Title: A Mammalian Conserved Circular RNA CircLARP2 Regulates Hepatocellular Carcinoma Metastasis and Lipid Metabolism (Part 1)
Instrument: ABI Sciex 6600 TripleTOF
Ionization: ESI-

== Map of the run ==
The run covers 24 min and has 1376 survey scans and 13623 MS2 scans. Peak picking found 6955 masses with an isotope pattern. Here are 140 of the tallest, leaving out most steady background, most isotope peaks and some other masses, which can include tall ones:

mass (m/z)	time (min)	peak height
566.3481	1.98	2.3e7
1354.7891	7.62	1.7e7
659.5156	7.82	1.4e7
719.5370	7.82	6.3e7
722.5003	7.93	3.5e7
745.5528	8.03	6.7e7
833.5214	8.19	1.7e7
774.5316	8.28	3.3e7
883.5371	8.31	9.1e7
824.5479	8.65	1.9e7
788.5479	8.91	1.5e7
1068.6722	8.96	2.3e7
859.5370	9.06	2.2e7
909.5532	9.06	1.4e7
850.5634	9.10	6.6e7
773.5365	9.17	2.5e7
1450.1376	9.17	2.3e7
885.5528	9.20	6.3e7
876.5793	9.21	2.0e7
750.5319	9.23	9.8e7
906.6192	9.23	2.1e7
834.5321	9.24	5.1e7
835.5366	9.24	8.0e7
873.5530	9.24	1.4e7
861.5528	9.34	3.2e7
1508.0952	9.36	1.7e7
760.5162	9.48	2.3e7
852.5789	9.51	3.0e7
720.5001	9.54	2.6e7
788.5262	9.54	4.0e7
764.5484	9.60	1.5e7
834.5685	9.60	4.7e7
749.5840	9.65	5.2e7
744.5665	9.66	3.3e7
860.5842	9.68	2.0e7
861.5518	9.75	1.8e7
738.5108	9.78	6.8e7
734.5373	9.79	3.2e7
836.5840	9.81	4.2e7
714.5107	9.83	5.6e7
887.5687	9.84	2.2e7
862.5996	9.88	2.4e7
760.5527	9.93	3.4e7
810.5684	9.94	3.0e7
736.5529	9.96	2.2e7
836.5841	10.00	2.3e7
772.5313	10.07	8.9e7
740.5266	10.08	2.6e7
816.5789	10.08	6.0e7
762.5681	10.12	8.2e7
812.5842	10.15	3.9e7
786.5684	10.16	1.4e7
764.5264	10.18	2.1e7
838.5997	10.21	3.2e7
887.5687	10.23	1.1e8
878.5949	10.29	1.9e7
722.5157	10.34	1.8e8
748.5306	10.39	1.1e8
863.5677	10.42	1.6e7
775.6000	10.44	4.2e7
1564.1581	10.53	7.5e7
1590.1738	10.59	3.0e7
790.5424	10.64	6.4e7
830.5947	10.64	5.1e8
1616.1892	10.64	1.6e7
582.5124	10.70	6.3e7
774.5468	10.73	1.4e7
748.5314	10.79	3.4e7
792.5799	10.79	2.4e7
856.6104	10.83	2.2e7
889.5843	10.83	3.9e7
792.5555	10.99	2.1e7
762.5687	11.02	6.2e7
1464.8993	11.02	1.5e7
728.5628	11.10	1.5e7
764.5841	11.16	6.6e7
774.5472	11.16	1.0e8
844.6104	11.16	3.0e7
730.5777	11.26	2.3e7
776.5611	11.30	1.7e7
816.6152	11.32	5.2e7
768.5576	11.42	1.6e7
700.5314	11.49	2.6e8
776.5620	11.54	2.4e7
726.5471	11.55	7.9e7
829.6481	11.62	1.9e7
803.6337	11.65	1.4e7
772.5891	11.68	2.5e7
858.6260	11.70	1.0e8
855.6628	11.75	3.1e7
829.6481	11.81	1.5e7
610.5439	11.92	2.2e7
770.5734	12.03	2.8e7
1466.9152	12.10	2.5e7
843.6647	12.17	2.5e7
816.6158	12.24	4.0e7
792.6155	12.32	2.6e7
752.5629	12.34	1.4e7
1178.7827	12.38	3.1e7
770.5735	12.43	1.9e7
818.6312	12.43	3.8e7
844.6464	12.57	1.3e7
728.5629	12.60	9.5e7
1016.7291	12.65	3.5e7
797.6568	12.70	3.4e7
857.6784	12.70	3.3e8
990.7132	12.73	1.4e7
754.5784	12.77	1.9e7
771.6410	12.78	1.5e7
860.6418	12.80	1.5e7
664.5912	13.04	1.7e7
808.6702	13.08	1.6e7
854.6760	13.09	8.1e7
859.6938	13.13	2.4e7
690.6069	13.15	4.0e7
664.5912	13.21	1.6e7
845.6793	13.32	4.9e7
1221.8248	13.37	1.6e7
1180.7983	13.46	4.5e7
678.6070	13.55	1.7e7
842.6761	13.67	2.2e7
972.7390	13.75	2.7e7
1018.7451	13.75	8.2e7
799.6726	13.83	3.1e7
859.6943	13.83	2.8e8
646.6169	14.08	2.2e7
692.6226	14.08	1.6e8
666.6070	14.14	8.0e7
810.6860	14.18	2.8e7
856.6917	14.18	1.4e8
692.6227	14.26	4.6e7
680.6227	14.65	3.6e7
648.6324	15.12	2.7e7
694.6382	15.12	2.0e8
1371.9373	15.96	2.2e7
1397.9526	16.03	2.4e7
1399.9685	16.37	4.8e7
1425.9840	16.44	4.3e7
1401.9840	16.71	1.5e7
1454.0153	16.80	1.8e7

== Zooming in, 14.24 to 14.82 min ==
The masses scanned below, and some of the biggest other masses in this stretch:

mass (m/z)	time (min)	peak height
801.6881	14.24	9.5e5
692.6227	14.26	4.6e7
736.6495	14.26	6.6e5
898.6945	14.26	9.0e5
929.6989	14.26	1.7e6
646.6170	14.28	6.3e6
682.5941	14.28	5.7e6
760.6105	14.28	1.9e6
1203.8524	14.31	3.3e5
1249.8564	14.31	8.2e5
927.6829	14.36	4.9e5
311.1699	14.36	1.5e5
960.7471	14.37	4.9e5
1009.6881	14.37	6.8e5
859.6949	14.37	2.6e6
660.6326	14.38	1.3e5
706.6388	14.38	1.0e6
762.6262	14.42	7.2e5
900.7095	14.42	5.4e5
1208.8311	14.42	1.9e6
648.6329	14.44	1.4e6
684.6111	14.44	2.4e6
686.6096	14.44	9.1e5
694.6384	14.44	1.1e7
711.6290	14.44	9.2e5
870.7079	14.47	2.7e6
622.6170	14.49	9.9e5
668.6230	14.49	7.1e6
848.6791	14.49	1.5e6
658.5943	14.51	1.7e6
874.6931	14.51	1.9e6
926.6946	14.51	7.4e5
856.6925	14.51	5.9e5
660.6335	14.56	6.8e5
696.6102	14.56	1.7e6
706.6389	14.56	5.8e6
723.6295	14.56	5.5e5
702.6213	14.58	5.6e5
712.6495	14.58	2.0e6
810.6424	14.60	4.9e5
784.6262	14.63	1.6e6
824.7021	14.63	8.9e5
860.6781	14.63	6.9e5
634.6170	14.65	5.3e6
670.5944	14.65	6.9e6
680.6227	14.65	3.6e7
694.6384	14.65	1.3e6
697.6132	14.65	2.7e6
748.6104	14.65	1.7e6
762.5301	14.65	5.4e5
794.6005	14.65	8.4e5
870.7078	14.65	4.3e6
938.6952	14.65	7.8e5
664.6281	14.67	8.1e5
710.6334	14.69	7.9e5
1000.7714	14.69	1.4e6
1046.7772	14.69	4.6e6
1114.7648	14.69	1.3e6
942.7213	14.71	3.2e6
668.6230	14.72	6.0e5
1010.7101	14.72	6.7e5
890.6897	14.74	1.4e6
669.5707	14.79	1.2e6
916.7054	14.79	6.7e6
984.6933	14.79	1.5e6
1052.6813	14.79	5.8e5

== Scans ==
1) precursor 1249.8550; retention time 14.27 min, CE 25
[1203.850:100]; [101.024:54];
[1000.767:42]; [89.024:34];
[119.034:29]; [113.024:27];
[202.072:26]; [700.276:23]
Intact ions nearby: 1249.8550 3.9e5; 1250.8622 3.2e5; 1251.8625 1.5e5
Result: Ion formula probably C65H121N2O20-.
Fragment ions: 101.024 C4H5O3- | 113.024 C5H5O3- | 119.034 C4H7O4- | 202.072 C8H12NO5- | 1203.850 C64H119N2O18- (CH2O2 lost)

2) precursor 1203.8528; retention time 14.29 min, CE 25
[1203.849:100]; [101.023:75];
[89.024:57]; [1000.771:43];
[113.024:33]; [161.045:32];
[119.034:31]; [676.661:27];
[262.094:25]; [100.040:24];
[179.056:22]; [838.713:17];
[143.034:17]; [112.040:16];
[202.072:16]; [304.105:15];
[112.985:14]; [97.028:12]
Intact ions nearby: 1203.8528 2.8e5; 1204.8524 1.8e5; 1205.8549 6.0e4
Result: Elutes with scan 1, which has this ion among its fragments, so it may be a piece broken off in the ion source. From this scan alone: Ion formula probably C64H119N2O18-. This ion alone may not settle the call.

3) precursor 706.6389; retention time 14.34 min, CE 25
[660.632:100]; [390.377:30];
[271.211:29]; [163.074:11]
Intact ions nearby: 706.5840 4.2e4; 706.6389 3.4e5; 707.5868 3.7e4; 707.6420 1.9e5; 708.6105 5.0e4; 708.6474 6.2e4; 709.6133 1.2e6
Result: The ion is C44H84NO5-.
Fragment ions: 660.632 C43H82NO3- (CH2O2 lost)

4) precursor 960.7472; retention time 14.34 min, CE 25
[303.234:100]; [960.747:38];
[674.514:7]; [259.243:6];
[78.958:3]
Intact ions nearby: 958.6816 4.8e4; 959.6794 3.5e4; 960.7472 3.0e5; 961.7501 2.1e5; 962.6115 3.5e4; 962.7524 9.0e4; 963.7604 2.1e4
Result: Tentatively CCCCCC=CCC=CCC=CCC=CCCCC(=O)OC(COC=CCCCCCCCCCCCCCCCCCC)COP(=O)(O)OCCNC(=O)CCCCCCCCCCC or a related isomer (C57H104NO8P, [M-H]-).
Fragment ions: 259.243 C19H31- | 303.234 C20H31O2- | 674.514 C37H73NO7P- | 960.747 precursor

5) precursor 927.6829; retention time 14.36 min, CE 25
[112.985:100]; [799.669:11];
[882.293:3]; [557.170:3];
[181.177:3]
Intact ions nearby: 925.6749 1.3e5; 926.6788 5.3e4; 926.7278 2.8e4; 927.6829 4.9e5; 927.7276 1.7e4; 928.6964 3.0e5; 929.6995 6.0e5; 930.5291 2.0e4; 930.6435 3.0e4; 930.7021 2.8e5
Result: Ion formula probably C49H97N2NaO10P-. This ion alone may not settle the call.

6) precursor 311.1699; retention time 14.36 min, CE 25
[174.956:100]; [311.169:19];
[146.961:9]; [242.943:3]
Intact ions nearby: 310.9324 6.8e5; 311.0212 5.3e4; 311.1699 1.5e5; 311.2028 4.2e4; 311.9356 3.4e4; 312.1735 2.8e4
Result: Ion formula probably C17H27O3S-. The call may need more than this one scan. Much of the strong signal is not assigned to this ion. The spectrum may be mixed.

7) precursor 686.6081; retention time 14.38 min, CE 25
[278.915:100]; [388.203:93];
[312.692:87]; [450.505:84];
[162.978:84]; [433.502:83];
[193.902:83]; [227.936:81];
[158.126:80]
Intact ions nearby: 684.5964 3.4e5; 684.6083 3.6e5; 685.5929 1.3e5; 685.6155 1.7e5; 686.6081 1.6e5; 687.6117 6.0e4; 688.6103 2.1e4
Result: Reads as inorganic or metal-containing ion.

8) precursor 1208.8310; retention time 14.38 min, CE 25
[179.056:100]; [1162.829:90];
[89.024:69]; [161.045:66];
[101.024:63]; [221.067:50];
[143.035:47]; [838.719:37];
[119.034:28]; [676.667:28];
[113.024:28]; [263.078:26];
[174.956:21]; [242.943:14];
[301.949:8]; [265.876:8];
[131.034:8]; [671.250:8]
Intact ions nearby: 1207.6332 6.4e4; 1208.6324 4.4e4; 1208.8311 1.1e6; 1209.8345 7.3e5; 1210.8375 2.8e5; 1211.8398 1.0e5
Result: The ion is C63H118NO20-.
Fragment ions: 113.024 C5H5O3- | 119.034 C4H7O4- | 143.035 C6H7O4- | 161.045 C6H9O5- | 179.056 C6H11O6- | 221.067 C8H13O7- | 263.078 C10H15O8- | 838.719 C50H96NO8-

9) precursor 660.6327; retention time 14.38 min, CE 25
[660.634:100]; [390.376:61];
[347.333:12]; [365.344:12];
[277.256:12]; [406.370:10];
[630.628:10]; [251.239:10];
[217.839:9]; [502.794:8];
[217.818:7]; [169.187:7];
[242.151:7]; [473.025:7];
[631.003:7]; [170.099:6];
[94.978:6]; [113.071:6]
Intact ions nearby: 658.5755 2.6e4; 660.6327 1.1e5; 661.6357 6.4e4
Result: Elutes with scan 3, whose fragments include this mass, so it may be a piece formed before the scan. Without that clue: A weak lead: Cer 43:2;O2, C43H83NO3, [M-H]-.
Fragment ions: 170.099 C12H12N- | 251.239 C17H31O- | 277.256 C19H33O- | 347.333 C24H43O- | 365.344 C24H45O2- | 390.376 C26H48NO- | 406.370 C26H48NO2- | 660.634 precursor

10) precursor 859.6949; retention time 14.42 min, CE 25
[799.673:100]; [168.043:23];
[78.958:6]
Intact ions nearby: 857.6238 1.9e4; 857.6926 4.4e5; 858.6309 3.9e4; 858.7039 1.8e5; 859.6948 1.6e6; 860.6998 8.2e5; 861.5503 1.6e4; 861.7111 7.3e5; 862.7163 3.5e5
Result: sphingomyelin; SM 42:1;O2; C47H95N2O6P; [M+HCOO]-. Sum composition; the individual chains are not resolved.
Fragment ions: 168.043 C4H11NO4P- | 799.673 C46H92N2O6P- (C2H4O2 lost)

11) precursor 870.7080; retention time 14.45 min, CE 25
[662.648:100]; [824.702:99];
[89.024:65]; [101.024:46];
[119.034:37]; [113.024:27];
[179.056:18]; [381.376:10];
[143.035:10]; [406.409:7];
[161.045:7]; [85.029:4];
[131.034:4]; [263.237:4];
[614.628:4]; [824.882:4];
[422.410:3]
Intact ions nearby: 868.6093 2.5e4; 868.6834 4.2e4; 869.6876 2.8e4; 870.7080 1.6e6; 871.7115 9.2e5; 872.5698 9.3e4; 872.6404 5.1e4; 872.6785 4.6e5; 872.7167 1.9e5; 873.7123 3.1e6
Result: The ion is C50H96NO10-.
Fragment ions: 119.034 C4H7O4- | 143.035 C6H7O4- | 161.045 C6H9O5- | 179.056 C6H11O6- | 381.376 C25H49O2- | 662.648 C43H84NO3- | 824.702 C49H94NO8- (CH2O2 lost)

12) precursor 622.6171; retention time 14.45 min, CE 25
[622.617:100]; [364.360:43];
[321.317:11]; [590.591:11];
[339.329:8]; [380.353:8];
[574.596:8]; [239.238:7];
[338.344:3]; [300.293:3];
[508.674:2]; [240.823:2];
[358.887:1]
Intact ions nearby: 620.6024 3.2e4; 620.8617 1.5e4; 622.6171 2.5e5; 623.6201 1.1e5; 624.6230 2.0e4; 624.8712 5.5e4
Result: The ion is C40H80NO3-.
Fragment ions: 239.238 C16H31O- | 321.317 C22H41O- | 338.344 C22H44NO- | 339.329 C22H43O2- | 364.360 C24H46NO- | 574.596 C39H76NO- (CH4O2 lost) | 590.591 C39H76NO2- (CH4O lost) | 622.617 precursor

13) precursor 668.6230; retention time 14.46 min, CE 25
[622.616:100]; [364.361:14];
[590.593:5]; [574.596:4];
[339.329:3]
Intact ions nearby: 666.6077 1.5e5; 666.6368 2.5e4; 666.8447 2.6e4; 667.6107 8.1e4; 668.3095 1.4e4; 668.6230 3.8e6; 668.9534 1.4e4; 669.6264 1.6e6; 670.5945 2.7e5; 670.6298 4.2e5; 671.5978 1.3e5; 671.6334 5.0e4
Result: Appears at about the same time as scan 12, and the two masses fit one molecule, C40H81NO3, as [M-H]- there and [M+HCOO]- here. That would make the ion C41H82NO5-.
Fragment ions: 364.361 C24H46NO- | 574.596 C39H76NO- (C2H6O4 lost) | 622.616 C40H80NO3- (CH2O2 lost)

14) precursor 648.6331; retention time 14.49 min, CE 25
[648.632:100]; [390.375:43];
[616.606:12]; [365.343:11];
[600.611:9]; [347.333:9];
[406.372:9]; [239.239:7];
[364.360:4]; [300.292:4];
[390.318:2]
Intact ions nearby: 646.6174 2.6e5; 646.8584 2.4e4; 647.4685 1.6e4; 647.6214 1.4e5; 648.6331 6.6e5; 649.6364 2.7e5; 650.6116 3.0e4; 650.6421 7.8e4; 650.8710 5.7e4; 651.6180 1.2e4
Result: The ion is C42H82NO3-.
Fragment ions: 239.239 C16H31O- | 300.292 C18H38NO2- | 347.333 C24H43O- | 364.360 C24H46NO- | 365.343 C24H45O2- | 390.375 C26H48NO- | 600.611 C41H78NO- (CH4O2 lost) | 616.606 C41H78NO2- (CH4O lost) | 648.632 precursor

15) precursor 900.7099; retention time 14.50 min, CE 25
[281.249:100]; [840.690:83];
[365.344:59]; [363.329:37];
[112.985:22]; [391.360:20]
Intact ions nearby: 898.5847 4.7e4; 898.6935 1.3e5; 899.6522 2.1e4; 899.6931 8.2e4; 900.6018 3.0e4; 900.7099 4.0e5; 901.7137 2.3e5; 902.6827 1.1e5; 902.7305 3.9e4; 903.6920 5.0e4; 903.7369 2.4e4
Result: [M+HCOO]- of PC O-42:2, C50H98NO7P.
Fragment ions: 281.249 C18H33O2- | 363.329 C24H43O2- | 365.344 C24H45O2- | 391.360 C26H47O2-

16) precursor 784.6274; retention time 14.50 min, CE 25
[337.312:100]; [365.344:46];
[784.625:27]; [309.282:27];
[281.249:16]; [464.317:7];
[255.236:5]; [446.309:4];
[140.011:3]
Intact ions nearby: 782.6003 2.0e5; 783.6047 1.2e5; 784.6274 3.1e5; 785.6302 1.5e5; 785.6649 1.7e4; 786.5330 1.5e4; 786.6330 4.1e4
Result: The ion is C45H87NO7P-. Class: Glycerophospholipids.
Fragment ions: 281.249 C18H33O2- | 309.282 C20H37O2- | 337.312 C22H41O2- | 365.344 C24H45O2- | 464.317 C23H47NO6P- | 784.625 precursor

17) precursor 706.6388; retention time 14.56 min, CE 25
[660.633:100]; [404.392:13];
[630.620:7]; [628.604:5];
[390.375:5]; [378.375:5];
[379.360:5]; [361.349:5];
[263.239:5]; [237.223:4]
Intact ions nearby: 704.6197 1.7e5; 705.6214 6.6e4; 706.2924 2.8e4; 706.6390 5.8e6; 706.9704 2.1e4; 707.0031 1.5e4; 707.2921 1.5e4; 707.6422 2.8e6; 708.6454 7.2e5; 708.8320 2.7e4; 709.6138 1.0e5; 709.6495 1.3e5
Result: The ion is C44H84NO5-.
Fragment ions: 263.239 C18H31O- | 361.349 C25H45O- | 378.375 C25H48NO- | 379.360 C25H47O2- | 390.375 C26H48NO- | 404.392 C27H50NO- | 630.620 C42H80NO2- (C2H4O3 lost) | 660.633 C43H82NO3- (CH2O2 lost)

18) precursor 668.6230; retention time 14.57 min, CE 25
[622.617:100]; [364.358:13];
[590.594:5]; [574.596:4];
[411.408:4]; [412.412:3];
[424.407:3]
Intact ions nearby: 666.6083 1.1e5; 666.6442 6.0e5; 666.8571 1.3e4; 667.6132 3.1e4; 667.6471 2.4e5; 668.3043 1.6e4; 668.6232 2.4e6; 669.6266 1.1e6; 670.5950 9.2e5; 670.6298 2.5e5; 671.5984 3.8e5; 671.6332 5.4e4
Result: Elutes with scan 12, and together they fit one molecule, C40H81NO3, as [M-H]- there and [M+HCOO]- here. That would make the ion C41H82NO5-.
Fragment ions: 574.596 C39H76NO- (C2H6O4 lost) | 622.617 C40H80NO3- (CH2O2 lost)

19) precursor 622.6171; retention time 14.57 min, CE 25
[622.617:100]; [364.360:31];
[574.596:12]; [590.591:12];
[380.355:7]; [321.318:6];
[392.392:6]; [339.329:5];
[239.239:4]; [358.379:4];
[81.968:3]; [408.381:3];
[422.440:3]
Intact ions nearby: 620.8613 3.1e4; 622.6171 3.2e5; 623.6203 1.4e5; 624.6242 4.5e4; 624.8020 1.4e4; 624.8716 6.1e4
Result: The ion is C40H80NO3-.
Fragment ions: 239.239 C16H31O- | 321.318 C22H41O- | 339.329 C22H43O2- | 364.360 C24H46NO- | 380.355 C24H46NO2- | 392.392 C26H50NO- | 574.596 C39H76NO- (CH4O2 lost) | 590.591 C39H76NO2- (CH4O lost) | 622.617 precursor

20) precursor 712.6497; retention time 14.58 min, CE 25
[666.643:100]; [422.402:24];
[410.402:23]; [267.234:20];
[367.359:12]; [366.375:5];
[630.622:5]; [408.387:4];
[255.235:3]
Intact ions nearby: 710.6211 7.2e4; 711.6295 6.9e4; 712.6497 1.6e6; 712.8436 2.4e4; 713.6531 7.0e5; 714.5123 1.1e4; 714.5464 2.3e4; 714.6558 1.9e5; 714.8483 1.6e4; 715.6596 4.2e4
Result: The ion is C43H86NO6-.
Fragment ions: 267.234 C17H31O2- | 366.375 C24H48NO- | 367.359 C24H47O2- | 410.402 C26H52NO2- | 422.402 C27H52NO2- | 630.622 C42H80NO2- | 666.643 C42H84NO4- (CH2O2 lost)

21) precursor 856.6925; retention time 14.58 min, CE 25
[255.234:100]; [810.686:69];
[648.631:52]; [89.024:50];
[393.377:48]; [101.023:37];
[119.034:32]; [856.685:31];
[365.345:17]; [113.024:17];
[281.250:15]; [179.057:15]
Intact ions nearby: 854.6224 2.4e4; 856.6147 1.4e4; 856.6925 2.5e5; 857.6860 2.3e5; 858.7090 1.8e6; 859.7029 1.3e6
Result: The ion is C49H94NO10-.
Fragment ions: 113.024 C5H5O3- | 179.057 C6H11O6- | 255.234 C16H31O2- | 281.250 C18H33O2- | 365.345 C24H45O2- | 648.631 C42H82NO3- | 810.686 C48H92NO8- (CH2O2 lost) | 856.685 precursor

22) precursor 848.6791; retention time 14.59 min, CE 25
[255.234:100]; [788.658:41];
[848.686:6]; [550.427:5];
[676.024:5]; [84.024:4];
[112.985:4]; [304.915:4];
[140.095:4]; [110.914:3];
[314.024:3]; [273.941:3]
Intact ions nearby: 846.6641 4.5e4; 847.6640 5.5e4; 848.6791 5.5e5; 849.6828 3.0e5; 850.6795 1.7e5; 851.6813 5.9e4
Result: Likely formula C46H94NO7P ([M+HCOO]-, ion C47H95NO9P-). Class: Glycerophospholipids.
Fragment ions: 255.234 C16H31O2- | 550.427 C29H61NO6P- | 788.658 C45H91NO7P- (C2H4O2 lost) | 848.686 precursor

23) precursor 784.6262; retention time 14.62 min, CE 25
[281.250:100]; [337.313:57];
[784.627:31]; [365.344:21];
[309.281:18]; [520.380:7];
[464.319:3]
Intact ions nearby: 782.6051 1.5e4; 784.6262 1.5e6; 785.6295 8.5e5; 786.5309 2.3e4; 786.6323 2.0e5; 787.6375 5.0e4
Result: The ion is C45H87NO7P-.
Fragment ions: 281.250 C18H33O2- | 309.281 C20H37O2- | 337.313 C22H41O2- | 365.344 C24H45O2- | 520.380 C27H55NO6P- | 784.627 precursor

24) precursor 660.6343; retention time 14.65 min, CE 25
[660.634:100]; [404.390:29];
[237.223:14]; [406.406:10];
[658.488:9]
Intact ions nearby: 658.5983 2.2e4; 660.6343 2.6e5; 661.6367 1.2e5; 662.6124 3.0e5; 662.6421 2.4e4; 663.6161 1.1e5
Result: Comes out with scan 17, and the two masses fit one molecule, C43H83NO3, as [M+HCOO]- there and [M-H]- here. Probably Cer 43:2;O2, C43H83NO3, as [M-H]-. This scan alone may not settle the call.
Fragment ions: 237.223 C16H29O- | 404.390 C27H50NO- | 406.406 C27H52NO- | 660.634 precursor

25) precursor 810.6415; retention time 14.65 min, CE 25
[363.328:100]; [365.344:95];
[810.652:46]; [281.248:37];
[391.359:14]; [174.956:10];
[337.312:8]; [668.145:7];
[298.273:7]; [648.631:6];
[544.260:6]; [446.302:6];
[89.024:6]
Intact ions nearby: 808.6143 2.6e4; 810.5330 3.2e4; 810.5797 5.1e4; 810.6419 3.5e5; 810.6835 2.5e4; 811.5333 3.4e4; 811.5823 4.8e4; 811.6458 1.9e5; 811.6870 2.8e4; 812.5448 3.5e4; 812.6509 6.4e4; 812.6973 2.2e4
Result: Likely formula C47H90NO7P ([M-H]-, ion C47H89NO7P-).
Fragment ions: 89.024 C3H5O3- | 337.312 C22H41O2- | 363.328 C24H43O2- | 365.344 C24H45O2- | 391.359 C26H47O2- | 648.631 C42H82NO3-

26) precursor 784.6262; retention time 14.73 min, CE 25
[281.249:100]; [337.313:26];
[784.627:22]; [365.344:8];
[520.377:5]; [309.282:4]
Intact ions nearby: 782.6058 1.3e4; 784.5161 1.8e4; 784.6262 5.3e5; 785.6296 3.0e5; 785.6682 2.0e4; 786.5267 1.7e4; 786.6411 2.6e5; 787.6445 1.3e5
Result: Likely formula C45H88NO7P ([M-H]-, ion C45H87NO7P-). Class: Glycerophospholipids.
Fragment ions: 281.249 C18H33O2- | 337.313 C22H41O2- | 365.344 C24H45O2- | 784.627 precursor

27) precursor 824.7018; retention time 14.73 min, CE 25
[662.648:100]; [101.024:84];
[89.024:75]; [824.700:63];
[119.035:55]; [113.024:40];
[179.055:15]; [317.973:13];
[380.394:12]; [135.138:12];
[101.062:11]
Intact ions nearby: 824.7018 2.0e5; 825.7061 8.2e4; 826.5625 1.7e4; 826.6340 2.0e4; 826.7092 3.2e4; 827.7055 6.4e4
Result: Likely formula C49H95NO8 ([M-H]-, ion C49H94NO8-).
Fragment ions: 89.024 C3H5O3- | 101.024 C4H5O3- | 119.035 C4H7O4- | 662.648 C43H84NO3- | 824.700 precursor

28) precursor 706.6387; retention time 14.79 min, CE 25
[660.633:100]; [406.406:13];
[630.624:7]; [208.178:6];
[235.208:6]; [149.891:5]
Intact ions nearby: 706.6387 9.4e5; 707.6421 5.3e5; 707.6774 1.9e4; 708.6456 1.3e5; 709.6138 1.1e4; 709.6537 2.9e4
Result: Appears at about the same time as scan 24, and together they fit one molecule, C43H83NO3, as [M-H]- there and [M+HCOO]- here. That would make the ion C44H84NO5-.
Fragment ions: 235.208 C16H27O- | 406.406 C27H52NO- | 660.633 C43H82NO3- (CH2O2 lost)

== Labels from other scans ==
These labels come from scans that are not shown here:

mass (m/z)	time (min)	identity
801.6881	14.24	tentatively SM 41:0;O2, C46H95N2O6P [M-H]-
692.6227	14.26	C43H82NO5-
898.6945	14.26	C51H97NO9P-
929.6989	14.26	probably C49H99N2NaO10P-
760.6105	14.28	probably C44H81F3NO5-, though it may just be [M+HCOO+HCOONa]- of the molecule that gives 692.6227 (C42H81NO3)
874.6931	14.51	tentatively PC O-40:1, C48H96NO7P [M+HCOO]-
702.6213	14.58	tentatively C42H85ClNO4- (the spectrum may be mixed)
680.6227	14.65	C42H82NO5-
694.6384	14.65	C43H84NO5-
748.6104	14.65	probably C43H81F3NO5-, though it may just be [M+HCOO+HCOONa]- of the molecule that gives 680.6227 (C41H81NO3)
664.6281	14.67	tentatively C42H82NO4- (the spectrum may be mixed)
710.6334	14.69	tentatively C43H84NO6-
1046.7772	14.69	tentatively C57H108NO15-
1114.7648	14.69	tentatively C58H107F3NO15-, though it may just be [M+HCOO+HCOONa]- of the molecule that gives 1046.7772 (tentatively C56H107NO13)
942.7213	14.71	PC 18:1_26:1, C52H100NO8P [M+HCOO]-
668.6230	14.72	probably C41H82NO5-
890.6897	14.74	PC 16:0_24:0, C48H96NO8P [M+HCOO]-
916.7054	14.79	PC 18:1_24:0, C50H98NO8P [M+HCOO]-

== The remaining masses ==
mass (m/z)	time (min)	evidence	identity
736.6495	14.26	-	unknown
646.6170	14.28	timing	probably [M-H]- of the molecule that gives 692.6227 (C42H81NO3)
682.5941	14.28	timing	probably [M+Cl]- of the molecule that gives 692.6227 (C42H81NO3)
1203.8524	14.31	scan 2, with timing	C64H119N2O18-, probably an in-source fragment of the molecule that gives 1249.8564 (tentatively C65H121N2O20-)
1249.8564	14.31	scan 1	tentatively C65H121N2O20-
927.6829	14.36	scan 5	tentatively C49H97N2NaO10P-
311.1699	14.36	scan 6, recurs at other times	tentatively C17H27O3S- (the spectrum may be mixed) (perhaps background, or a peak's tail)
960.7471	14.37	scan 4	tentatively CCCCCC=CCC=CCC=CCC=CCCCC(=O)OC(COC=CCCCCCCCCCCCCCCCCCC)COP(=O)(O)OCCNC(=O)CCCCCCCCCCC or an isomer, C57H104NO8P [M-H]-
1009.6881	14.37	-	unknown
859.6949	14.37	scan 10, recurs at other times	SM 42:1;O2, C47H95N2O6P [M+HCOO]- (perhaps background, or a peak's tail)
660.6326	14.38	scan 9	tentatively Cer 43:2;O2, C43H83NO3 [M-H]-
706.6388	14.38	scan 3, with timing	probably [M+HCOO]- of the molecule that gives 660.6326 (tentatively Cer 43:2;O2)
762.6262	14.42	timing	probably [M+CF3COO]- of the molecule that gives 648.6329 (C42H83NO3)
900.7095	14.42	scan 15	PC O-42:2, C50H98NO7P [M+HCOO]-
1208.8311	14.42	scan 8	C63H118NO20-
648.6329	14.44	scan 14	C42H82NO3-, which with 694.6384, 684.6111, 711.6290 and 762.6262 fits [M-H]- of C42H83NO3
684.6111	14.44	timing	probably [M+Cl]- of the molecule that gives 648.6329 (C42H83NO3)
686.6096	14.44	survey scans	probably an isotope peak of 684.6111
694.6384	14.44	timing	probably [M+HCOO]- of the molecule that gives 648.6329 (C42H83NO3)
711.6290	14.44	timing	probably [M+NO3]- of the molecule that gives 648.6329 (C42H83NO3)
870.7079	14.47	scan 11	C50H96NO10-
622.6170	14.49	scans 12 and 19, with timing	probably [M-H]- of the molecule that gives 668.6230 (C40H81NO3)
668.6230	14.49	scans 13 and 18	C41H82NO5-, which with 622.6170 and 658.5943 fits [M+HCOO]- of C40H81NO3
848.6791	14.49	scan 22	probably C46H94NO7P [M+HCOO]-
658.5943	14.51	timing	probably [M+Cl]- of the molecule that gives 668.6230 (C40H81NO3)
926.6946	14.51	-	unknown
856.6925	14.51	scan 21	C49H94NO10-
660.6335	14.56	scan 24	likely Cer 43:2;O2, C43H83NO3 [M-H]-
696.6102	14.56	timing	probably [M+Cl]- of the molecule that gives 660.6335 (likely Cer 43:2;O2)
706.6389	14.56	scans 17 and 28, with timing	probably [M+HCOO]- of the molecule that gives 660.6335 (likely Cer 43:2;O2)
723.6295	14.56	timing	probably [M+NO3]- of the molecule that gives 660.6335 (likely Cer 43:2;O2)
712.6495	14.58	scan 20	C43H86NO6-
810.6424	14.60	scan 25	probably C47H90NO7P [M-H]-
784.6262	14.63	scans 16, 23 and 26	probably C45H88NO7P [M-H]-
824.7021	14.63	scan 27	probably C49H95NO8 [M-H]-
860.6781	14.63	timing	probably [M+Cl]- of the molecule that gives 824.7021 (C49H95NO8)
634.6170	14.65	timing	probably [M-H]- of the molecule that gives 680.6227 (C41H81NO3)
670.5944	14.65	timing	probably [M+Cl]- of the molecule that gives 680.6227 (C41H81NO3)
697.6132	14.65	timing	probably [M+NO3]- of the molecule that gives 680.6227 (C41H81NO3)
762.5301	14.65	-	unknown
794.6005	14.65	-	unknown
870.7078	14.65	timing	probably [M+HCOO]- of the molecule that gives 824.7021 (C49H95NO8)
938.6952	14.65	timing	probably [M+CF3COO]- of the molecule that gives 824.7021 (C49H95NO8)
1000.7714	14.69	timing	probably [M-H]- of the molecule that gives 1046.7772 (tentatively C56H107NO13)
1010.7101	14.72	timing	probably [M+HCOO+HCOONa]- of the molecule that gives 942.7213 (PC 18:1_26:1)
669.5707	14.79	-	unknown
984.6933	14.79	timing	probably [M+HCOO+HCOONa]- of the molecule that gives 916.7054 (PC 18:1_24:0)
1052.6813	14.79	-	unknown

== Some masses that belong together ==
- At 14.26 min, 3 masses probably come from one molecule, C42H81NO3: 692.6227 [M+HCOO]-, 646.6170 [M-H]- and 682.5941 [M+Cl]-.
- At 14.38 min, 2 masses probably come from one molecule, tentatively Cer 43:2;O2 (C43H83NO3): 660.6326 [M-H]- and 706.6388 [M+HCOO]-.
- At 14.44 min, 5 masses probably come from one molecule, C42H83NO3: 648.6329 [M-H]-, 694.6384 [M+HCOO]-, 684.6111 [M+Cl]-, 711.6290 [M+NO3]- and 762.6262 [M+CF3COO]-.
- At 14.49 min, 3 masses probably come from one molecule, C40H81NO3: 668.6230 [M+HCOO]-, 622.6170 [M-H]- and 658.5943 [M+Cl]-.
- At 14.56 min, 4 masses probably come from one molecule, likely Cer 43:2;O2 (C43H83NO3): 660.6335 [M-H]-, 706.6389 [M+HCOO]-, 696.6102 [M+Cl]- and 723.6295 [M+NO3]-.
- At 14.63 min, 4 masses probably come from one molecule, C49H95NO8: 824.7021 [M-H]-, 870.7078 [M+HCOO]-, 860.6781 [M+Cl]- and 938.6952 [M+CF3COO]-.
- At 14.65 min, 4 masses probably come from one molecule, C41H81NO3: 680.6227 [M+HCOO]-, 634.6170 [M-H]-, 670.5944 [M+Cl]- and 697.6132 [M+NO3]-.
- At 14.69 min, 2 masses probably come from one molecule, C56H107NO13: 1046.7772 [M+HCOO]- and 1000.7714 [M-H]-.
- At 14.71 min, 2 masses probably come from one molecule, PC 18:1_26:1 (C52H100NO8P): 942.7213 [M+HCOO]- and 1010.7101 [M+HCOO+HCOONa]-.
- At 14.79 min, 2 masses probably come from one molecule, PC 18:1_24:0 (C50H98NO8P): 916.7054 [M+HCOO]- and 984.6933 [M+HCOO+HCOONa]-.